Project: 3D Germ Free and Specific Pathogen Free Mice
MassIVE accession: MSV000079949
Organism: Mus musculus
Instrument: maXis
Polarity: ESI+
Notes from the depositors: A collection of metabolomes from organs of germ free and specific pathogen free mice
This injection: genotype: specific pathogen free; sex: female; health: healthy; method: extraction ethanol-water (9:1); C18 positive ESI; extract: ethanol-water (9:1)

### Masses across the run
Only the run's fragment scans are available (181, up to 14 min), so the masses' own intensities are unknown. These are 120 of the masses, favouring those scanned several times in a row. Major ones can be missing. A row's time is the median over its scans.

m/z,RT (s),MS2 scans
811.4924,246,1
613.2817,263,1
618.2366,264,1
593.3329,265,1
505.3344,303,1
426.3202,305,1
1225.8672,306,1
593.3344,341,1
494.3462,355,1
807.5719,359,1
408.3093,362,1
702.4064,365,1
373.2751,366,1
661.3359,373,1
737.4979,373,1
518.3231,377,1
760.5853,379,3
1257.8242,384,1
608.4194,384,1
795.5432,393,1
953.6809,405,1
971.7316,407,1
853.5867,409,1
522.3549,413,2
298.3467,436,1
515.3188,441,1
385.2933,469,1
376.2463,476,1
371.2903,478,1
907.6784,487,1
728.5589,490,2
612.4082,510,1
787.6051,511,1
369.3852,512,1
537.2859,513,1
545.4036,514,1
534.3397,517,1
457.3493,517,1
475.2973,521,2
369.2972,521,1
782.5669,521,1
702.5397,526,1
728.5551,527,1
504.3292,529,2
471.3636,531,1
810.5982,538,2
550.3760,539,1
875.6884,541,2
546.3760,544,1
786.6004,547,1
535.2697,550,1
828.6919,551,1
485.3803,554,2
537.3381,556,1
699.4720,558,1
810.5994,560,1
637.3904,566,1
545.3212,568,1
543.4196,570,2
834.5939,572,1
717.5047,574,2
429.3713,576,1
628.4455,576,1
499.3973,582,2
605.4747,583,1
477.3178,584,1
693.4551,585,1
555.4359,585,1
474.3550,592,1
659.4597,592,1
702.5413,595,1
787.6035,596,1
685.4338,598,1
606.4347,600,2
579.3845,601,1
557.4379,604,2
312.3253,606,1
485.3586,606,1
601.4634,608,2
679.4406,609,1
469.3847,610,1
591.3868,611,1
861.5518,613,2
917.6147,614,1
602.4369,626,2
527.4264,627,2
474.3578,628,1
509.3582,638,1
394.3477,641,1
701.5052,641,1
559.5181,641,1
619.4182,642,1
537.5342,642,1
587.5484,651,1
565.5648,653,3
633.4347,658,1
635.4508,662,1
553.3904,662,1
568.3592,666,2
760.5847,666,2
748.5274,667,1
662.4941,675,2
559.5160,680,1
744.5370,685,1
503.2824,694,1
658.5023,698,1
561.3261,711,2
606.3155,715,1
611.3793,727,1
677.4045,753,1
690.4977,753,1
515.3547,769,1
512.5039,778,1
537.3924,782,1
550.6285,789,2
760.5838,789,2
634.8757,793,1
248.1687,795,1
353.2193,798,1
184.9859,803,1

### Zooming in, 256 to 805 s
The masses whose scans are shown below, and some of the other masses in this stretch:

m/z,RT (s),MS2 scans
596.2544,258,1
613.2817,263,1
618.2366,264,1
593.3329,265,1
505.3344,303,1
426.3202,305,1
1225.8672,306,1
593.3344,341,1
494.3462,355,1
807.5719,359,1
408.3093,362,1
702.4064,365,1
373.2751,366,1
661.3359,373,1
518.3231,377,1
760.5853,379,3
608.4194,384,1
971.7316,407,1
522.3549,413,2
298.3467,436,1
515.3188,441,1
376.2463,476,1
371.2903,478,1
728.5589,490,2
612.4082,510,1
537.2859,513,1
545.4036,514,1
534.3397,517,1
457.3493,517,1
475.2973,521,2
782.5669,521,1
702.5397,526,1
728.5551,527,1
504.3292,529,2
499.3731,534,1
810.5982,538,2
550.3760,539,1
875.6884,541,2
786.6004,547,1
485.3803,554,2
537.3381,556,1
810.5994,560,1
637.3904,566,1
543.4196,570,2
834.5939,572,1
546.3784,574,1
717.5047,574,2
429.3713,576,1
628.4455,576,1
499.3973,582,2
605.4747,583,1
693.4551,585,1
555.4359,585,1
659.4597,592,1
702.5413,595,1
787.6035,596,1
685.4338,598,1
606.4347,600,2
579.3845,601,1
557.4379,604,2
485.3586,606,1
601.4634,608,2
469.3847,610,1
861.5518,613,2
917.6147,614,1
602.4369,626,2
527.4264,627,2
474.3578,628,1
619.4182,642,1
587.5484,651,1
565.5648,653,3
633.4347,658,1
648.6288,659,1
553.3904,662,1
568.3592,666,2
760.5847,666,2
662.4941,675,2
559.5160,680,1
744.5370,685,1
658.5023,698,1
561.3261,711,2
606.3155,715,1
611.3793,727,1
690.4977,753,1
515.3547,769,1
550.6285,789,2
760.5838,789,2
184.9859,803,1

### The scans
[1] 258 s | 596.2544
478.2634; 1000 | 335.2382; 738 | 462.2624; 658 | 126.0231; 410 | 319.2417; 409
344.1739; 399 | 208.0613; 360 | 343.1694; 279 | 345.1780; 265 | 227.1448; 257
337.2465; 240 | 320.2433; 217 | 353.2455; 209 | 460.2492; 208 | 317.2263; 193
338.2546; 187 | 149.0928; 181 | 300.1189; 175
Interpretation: Best ion formula, uncertain: C26H46NO10S2+. Class: Steroids and steroid derivatives.
Ranked candidates for C26H45NO10S2 [M+H]+: 3-Sulfocholyltaurine, CC(CCC(=O)NCCS(=O)(=O)O)C1CCC2C3C(O)CC4CC(OS(=O)(=O)O)CCC4(C)C3CC(O)C12C: 19%; CC(CCC(=O)NCCS(=O)(=O)O)C1CCC2C3C(OS(=O)(=O)O)CC4CC(O)CCC4(C)C3CC(O)C12C: 5%; CC(CCC(=O)NCCS(=O)(=O)O)C1CCC2C3C(OS(=O)(=O)O)C(O)C4CC(O)CCC4(C)C3CCC12C: 4%; something else: 72%

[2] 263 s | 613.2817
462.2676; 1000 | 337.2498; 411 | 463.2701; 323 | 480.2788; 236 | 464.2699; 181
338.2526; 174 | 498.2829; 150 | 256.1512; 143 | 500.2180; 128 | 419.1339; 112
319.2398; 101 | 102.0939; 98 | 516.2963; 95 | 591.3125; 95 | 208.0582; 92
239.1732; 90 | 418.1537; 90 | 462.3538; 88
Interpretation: Ion C26H49N2O10S2+, likely [M+NH4]+ of C26H45NO10S2; structure open.
Ranked candidates for C26H45NO10S2 [M+NH4]+: 3-Sulfocholyltaurine, CC(CCC(=O)NCCS(=O)(=O)O)C1CCC2C3C(O)CC4CC(OS(=O)(=O)O)CCC4(C)C3CC(O)C12C: 18%; CC(CCC(=O)NCCS(=O)(=O)O)C1CCC2C3C(OS(=O)(=O)O)CC4CC(O)CCC4(C)C3CC(O)C12C: 10%; CC(CCC(=O)NCCS(=O)(=O)O)C1CCC2C3C(OS(=O)(=O)O)C(O)C4CC(O)CCC4(C)C3CCC12C: 6%; something else: 66%

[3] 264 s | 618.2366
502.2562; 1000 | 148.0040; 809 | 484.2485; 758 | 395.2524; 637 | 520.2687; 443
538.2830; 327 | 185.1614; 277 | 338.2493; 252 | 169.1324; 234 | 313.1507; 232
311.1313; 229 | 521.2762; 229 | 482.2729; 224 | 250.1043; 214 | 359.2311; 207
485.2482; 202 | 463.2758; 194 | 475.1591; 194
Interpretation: Elutes with scan 2, and the two masses fit one molecule, C26H45NO10S2, as [M+NH4]+ there and [M+Na]+ here. So this ion is probably C26H45NNaO10S2+.

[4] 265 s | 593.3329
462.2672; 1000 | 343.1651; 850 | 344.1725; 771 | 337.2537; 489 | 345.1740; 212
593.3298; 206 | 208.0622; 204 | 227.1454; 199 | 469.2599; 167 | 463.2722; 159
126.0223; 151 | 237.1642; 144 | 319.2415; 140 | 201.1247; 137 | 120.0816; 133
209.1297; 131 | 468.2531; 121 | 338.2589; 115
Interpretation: Best ion formula, uncertain: C33H45N4O6+. Class: Tetrapyrroles and derivatives.
Ranked candidates for C33H44N4O6 [M+H]+: Urobilinogen, CCC1=C(C)C(Cc2[nH]c(Cc3[nH]c(CC4NC(=O)C(C)=C4CC)c(C)c3CCC(=O)O)c(CCC(=O)O)c2C)NC1=O: 50%; something else: 50%

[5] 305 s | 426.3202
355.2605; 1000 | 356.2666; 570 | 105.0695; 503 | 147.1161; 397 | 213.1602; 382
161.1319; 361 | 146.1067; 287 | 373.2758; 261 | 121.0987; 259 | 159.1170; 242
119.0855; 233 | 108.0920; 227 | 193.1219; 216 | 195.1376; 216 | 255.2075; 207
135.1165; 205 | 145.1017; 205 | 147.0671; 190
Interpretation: The ion is C24H44NO5+.

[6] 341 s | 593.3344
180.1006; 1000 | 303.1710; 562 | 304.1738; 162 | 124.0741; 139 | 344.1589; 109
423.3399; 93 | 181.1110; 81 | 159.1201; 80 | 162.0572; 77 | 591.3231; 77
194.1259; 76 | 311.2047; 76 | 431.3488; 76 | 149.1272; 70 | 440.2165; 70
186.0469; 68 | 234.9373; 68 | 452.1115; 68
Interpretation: Ion C33H45N4O6+, likely [M+H]+ of C33H44N4O6; structure open. Class: Tetrapyrroles and derivatives.
Ranked candidates for C33H44N4O6 [M+H]+: Urobilinogen, CCC1=C(C)C(Cc2[nH]c(Cc3[nH]c(CC4NC(=O)C(C)=C4CC)c(C)c3CCC(=O)O)c(CCC(=O)O)c2C)NC1=O: 50%; CCC1=C(C)C(Cc2[nH]c(Cc3[nH]c(CC4NC(=O)C(CC)=C4C)c(C)c3CCC(=O)O)c(CCC(=O)O)c2C)NC1=O: 4%; CCC1=C(C)C(Cc2[nH]c(Cc3[nH]c(C=C4NC(=O)C(C)C4CC)c(C)c3CCC(=O)O)c(CCC(=O)O)c2C)NC1=O: 4%; something else: 42%

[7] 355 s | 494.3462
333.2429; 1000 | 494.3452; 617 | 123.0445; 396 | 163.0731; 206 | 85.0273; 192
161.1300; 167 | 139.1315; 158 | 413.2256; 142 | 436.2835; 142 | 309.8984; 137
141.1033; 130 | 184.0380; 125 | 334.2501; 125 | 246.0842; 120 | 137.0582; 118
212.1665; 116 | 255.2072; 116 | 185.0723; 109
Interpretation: Best ion formula, uncertain: C28H48NO6+.

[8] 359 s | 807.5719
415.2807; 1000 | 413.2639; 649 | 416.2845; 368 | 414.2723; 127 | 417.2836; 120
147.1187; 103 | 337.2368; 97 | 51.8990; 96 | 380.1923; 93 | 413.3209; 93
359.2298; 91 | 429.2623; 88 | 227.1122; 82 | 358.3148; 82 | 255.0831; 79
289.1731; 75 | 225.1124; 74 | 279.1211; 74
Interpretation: The ion is C48H80NaO8+.

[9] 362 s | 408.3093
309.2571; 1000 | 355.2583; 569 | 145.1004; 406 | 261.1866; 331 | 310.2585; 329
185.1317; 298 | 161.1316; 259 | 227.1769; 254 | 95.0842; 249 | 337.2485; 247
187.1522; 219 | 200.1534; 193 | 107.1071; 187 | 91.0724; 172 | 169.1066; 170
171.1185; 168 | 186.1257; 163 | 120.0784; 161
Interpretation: [M+NH4]+ of C24H38O4; a weak lead is 12-Ketolithocholic acid, CC(CCC(=O)O)C1CCC2C3CCC4CC(O)CCC4(C)C3CC(=O)C12C or something close to it. Much of the strong signal is not assigned to this ion.

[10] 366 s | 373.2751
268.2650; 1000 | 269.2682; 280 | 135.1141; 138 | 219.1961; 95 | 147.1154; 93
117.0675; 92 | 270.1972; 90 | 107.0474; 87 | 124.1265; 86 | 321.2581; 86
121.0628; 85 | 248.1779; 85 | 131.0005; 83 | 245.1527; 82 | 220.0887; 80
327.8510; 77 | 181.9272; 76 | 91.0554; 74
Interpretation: Best ion formula, uncertain: C24H37O3+. A better scan would help confirm this. Much of the strong signal is not assigned to this ion.

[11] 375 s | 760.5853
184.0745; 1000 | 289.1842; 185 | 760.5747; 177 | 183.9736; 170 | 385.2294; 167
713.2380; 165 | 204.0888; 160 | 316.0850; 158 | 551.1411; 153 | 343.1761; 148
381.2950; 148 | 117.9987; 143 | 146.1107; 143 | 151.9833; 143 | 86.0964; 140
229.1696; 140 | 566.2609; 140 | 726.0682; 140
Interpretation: phosphatidylcholine; PC 34:1; C42H82NO8P; [M+H]+. Sum composition; the individual chains are not resolved.

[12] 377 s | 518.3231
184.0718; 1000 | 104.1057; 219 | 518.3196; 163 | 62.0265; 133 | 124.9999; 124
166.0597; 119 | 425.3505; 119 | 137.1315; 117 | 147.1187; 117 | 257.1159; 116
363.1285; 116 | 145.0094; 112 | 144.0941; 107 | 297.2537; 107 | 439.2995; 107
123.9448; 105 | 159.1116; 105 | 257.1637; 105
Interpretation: LPC 18:3, C26H48NO7P, [M+H]+; lysophosphatidylcholine by its class-specific fragments.

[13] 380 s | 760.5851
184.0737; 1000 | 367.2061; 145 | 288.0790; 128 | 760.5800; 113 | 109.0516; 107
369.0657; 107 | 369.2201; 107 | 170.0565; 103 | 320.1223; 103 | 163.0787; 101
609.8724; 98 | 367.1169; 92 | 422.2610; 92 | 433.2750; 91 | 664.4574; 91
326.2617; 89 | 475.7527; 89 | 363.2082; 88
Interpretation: Level 3: PC 34:1 | C42H82NO8P | [M+H]+.

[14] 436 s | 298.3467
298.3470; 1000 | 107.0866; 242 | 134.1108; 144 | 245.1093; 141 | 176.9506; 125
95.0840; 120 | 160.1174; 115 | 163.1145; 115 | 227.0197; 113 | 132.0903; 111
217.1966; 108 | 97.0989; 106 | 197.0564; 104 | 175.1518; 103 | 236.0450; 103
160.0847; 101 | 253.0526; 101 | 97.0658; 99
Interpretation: Best ion formula, uncertain: C20H44N+. Much of the strong signal is not assigned to this ion.

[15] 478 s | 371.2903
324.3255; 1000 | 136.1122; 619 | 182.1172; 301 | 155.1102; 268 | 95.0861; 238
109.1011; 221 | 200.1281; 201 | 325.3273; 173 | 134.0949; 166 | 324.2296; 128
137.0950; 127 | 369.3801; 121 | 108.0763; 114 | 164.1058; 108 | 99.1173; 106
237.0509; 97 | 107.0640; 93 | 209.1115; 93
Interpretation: Best ion formula, uncertain: C20H39N2O4+.

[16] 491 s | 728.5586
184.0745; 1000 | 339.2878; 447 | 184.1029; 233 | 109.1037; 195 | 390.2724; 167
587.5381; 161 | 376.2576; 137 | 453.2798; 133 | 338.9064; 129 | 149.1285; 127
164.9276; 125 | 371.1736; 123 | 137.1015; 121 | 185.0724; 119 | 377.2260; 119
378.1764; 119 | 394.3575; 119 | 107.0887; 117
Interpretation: Precursor loses C2H8NO4P to 587.5381. Best ion formula, uncertain: C41H79NO7P+.

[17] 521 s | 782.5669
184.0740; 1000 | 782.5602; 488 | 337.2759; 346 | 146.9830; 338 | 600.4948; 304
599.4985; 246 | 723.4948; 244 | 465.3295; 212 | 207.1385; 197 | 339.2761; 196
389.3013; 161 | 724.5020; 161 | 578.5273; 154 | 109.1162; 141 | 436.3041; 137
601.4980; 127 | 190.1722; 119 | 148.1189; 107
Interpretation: Precursor loses C3H9N to 723.4948. Likely the lipid PC 36:4 (C44H80NO8P, [M+H]+).

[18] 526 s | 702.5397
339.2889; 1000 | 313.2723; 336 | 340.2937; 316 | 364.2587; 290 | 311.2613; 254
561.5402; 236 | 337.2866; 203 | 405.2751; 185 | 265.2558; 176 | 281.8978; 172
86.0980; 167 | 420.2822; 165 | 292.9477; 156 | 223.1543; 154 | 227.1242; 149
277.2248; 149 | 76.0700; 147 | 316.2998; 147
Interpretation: Tentatively the lipid PE O-34:2 (C39H76NO7P, [M+H]+).

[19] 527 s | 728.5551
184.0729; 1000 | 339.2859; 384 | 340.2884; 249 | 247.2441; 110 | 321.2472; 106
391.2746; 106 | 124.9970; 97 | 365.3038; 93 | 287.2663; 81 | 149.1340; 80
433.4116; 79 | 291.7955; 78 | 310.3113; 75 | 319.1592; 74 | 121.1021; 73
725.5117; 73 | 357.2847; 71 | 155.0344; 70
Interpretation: Level 4: C41H79NO7P+.

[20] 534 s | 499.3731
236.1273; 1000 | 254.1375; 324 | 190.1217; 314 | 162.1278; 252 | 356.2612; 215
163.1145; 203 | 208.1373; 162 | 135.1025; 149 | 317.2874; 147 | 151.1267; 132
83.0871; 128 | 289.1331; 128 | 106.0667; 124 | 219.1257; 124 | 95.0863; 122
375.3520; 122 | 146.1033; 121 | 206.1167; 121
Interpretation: Best ion formula, uncertain: C27H51N2O6+. Another ion of the same compound would help confirm this.

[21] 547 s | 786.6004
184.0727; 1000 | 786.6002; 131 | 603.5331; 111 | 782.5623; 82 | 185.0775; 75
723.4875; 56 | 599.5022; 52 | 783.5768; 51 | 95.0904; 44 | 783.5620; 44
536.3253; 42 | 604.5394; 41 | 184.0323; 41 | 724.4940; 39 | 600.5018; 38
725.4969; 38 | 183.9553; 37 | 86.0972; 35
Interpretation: The ion is C44H85NO8P+.

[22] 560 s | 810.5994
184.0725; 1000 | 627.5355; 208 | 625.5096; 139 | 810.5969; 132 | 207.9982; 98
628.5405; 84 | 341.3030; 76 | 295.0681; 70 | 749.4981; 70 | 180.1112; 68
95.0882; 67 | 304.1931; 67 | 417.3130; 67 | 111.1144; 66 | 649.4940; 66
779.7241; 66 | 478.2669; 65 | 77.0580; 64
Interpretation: Likely the lipid PC 38:4 (C46H84NO8P, [M+H]+).

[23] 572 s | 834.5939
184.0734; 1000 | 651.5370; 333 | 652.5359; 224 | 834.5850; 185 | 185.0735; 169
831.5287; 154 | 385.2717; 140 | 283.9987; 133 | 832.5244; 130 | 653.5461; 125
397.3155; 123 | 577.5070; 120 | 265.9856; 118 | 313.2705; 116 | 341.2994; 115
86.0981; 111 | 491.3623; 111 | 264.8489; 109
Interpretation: Tentatively the lipid PC 40:6 (C48H84NO8P, [M+H]+). A better scan would help confirm this.

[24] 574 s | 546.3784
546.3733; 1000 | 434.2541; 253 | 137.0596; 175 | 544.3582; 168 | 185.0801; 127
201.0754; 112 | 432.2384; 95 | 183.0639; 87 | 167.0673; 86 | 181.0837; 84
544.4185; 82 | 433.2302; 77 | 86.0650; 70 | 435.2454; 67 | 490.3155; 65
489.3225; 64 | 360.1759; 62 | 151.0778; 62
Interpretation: Precursor loses C4H8 to 490.3155. No confident formula. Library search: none.

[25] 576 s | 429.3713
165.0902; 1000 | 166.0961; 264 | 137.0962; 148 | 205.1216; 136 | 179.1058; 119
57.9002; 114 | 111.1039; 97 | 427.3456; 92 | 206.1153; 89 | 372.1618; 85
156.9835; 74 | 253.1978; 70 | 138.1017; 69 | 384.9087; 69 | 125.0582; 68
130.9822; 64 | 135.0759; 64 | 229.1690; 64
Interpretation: The ion is C29H49O2+.

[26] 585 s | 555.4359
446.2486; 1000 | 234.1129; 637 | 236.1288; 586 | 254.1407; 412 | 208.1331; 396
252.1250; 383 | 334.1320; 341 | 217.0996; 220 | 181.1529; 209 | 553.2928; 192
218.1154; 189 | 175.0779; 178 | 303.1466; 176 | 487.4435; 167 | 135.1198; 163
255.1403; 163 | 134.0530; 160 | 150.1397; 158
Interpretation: No confident formula. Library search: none.

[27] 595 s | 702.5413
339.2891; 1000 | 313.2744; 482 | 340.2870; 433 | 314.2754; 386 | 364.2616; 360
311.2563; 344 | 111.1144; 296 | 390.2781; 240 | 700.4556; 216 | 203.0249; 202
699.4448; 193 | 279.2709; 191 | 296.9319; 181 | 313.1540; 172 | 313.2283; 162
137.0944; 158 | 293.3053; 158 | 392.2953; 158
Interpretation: Ion C39H77NO7P+, likely [M+H]+ of C39H76NO7P; structure open.

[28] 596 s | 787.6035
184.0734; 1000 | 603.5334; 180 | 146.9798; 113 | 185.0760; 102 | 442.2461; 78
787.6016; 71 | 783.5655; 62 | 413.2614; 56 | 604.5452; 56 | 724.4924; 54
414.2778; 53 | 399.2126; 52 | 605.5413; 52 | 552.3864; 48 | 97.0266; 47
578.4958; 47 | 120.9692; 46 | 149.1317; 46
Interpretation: Best ion formula, uncertain: C44H85NO8P+. The selected precursor is its M+1 isotope peak.

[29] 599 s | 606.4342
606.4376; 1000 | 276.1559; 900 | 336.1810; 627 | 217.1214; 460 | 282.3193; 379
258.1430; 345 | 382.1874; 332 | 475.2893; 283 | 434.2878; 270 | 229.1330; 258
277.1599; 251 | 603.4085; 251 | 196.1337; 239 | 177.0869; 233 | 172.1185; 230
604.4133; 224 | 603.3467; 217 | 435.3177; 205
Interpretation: Low-mass fragments fit 172.1185 C6H14N5O+. No confident formula. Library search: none.

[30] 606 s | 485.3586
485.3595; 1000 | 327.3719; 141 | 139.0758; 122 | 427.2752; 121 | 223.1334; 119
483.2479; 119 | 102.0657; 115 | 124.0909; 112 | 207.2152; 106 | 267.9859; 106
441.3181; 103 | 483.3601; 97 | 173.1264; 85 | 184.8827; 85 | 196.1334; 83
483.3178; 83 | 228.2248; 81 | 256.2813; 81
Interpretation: Best ion formula, uncertain: C31H49O4+. Possibly formed in the source.

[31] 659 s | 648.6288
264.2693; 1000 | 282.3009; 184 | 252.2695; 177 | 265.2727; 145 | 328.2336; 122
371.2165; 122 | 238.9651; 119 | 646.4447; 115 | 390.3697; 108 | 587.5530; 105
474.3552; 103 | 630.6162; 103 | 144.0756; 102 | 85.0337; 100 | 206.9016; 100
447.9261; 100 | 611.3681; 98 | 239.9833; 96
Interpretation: Ion C42H82NO3+, likely [M+H]+ of C42H81NO3; structure open.

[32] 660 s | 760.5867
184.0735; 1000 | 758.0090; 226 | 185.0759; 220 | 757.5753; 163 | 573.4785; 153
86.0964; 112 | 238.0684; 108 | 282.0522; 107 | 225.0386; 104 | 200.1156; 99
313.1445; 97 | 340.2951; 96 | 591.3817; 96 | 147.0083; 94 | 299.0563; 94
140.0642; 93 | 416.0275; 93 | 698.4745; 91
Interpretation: Lipid: PC 34:1 (C42H82NO8P, [M+H]+). Only the total of carbons and double bonds is known.

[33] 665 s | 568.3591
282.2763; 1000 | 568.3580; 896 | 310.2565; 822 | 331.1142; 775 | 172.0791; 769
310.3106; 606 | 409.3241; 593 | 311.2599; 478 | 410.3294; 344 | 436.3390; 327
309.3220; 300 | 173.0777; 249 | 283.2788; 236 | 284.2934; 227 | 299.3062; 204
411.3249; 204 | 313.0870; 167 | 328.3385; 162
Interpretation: No confident formula. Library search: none.

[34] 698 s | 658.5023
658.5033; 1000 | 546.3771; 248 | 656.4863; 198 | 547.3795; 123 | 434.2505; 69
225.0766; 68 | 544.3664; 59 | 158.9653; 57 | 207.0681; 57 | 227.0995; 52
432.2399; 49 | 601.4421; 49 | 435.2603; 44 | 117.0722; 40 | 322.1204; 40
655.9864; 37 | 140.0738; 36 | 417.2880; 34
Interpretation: Formula candidates: C40H68NO6+ 0.29. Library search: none.

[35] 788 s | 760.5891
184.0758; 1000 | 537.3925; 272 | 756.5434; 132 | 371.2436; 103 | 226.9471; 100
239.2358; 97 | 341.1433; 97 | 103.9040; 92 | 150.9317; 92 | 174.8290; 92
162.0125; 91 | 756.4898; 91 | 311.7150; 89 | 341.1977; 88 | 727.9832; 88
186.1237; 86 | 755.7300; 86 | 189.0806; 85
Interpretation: Tentatively the lipid PC 34:1 (C42H82NO8P, [M+H]+). A better scan would help confirm this.

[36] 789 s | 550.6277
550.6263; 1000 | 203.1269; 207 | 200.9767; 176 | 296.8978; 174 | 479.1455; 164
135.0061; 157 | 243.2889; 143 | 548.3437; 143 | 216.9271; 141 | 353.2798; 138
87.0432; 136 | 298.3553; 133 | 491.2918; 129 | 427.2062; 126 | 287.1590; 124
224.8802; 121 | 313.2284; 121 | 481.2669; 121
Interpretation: Best ion formula, uncertain: C38H80N+. A better scan would help confirm this. Much of the strong signal is not assigned to this ion.

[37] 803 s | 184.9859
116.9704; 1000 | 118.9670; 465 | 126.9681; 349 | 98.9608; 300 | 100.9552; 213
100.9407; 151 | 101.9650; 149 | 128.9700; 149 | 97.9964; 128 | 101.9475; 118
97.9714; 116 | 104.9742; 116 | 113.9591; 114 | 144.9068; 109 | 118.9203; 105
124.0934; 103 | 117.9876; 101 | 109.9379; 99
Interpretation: Likely inorganic or metal-containing ion.

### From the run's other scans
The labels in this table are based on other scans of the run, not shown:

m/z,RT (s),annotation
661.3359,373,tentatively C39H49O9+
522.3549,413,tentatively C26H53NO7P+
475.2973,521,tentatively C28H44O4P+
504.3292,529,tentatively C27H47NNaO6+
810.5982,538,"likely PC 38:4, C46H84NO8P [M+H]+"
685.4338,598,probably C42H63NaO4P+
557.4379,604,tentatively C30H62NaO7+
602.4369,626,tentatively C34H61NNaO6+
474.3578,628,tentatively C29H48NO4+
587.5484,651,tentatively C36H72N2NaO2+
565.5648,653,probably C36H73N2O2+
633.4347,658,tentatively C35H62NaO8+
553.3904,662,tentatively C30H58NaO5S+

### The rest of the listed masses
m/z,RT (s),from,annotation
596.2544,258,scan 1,tentatively C26H46NO10S2+
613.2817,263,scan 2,probably C26H45NO10S2 [M+NH4]+
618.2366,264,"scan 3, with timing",probably [M+Na]+ of the molecule that gives 613.2817 (C26H45NO10S2)
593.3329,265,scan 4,tentatively C33H45N4O6+
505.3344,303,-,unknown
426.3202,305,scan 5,probably C24H44NO5+
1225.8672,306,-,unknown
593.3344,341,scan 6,probably C33H44N4O6 [M+H]+
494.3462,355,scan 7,tentatively C28H48NO6+
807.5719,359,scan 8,C48H80NaO8+
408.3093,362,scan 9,"tentatively 12-Ketolithocholic acid or an isomer, C24H38O4 [M+NH4]+ (the spectrum may be mixed)"
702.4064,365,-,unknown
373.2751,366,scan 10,tentatively C24H37O3+ (the spectrum may be mixed)
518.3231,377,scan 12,"LPC 18:3, C26H48NO7P [M+H]+"
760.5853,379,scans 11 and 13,"PC 34:1, C42H82NO8P [M+H]+"
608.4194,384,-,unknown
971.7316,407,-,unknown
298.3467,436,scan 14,tentatively C20H44N+ (the spectrum may be mixed)
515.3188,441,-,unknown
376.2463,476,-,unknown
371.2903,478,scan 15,tentatively C20H39N2O4+
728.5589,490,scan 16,tentatively C41H79NO7P+
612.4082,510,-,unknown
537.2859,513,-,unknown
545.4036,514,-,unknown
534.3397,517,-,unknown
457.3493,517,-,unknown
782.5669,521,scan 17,"likely PC 36:4, C44H80NO8P [M+H]+"
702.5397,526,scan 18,"tentatively PE O-34:2, C39H76NO7P [M+H]+"
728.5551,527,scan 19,C41H79NO7P+
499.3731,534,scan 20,tentatively C27H51N2O6+
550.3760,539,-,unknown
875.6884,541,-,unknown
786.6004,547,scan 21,C44H85NO8P+
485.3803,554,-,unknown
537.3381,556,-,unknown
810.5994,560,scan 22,"likely PC 38:4, C46H84NO8P [M+H]+"
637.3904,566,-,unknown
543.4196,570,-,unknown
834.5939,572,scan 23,"tentatively PC 40:6, C48H84NO8P [M+H]+"
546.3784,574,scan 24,unknown
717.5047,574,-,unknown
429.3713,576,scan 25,C29H49O2+
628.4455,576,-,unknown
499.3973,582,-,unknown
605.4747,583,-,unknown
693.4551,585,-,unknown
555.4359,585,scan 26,unknown
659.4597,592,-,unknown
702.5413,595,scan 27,probably C39H76NO7P [M+H]+
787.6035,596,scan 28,perhaps an isotope peak of C44H85NO8P+
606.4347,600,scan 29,unknown
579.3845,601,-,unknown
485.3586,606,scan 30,tentatively C31H49O4+
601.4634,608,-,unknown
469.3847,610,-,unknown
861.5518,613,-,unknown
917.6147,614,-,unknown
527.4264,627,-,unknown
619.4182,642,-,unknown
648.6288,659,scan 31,probably C42H81NO3 [M+H]+
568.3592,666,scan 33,unknown
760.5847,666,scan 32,"PC 34:1, C42H82NO8P [M+H]+"
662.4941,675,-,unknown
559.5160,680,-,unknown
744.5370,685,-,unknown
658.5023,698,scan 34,unknown
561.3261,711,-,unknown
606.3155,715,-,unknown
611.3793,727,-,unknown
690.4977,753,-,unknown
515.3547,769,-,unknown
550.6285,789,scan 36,tentatively C38H80N+ (the spectrum may be mixed)
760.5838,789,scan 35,"tentatively PC 34:1, C42H82NO8P [M+H]+"
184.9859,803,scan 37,probably an inorganic or metal-containing ion

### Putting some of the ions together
- At 263 s, 2 masses probably come from one molecule, C26H45NO10S2: 613.2817 [M+NH4]+ and 618.2366 [M+Na]+.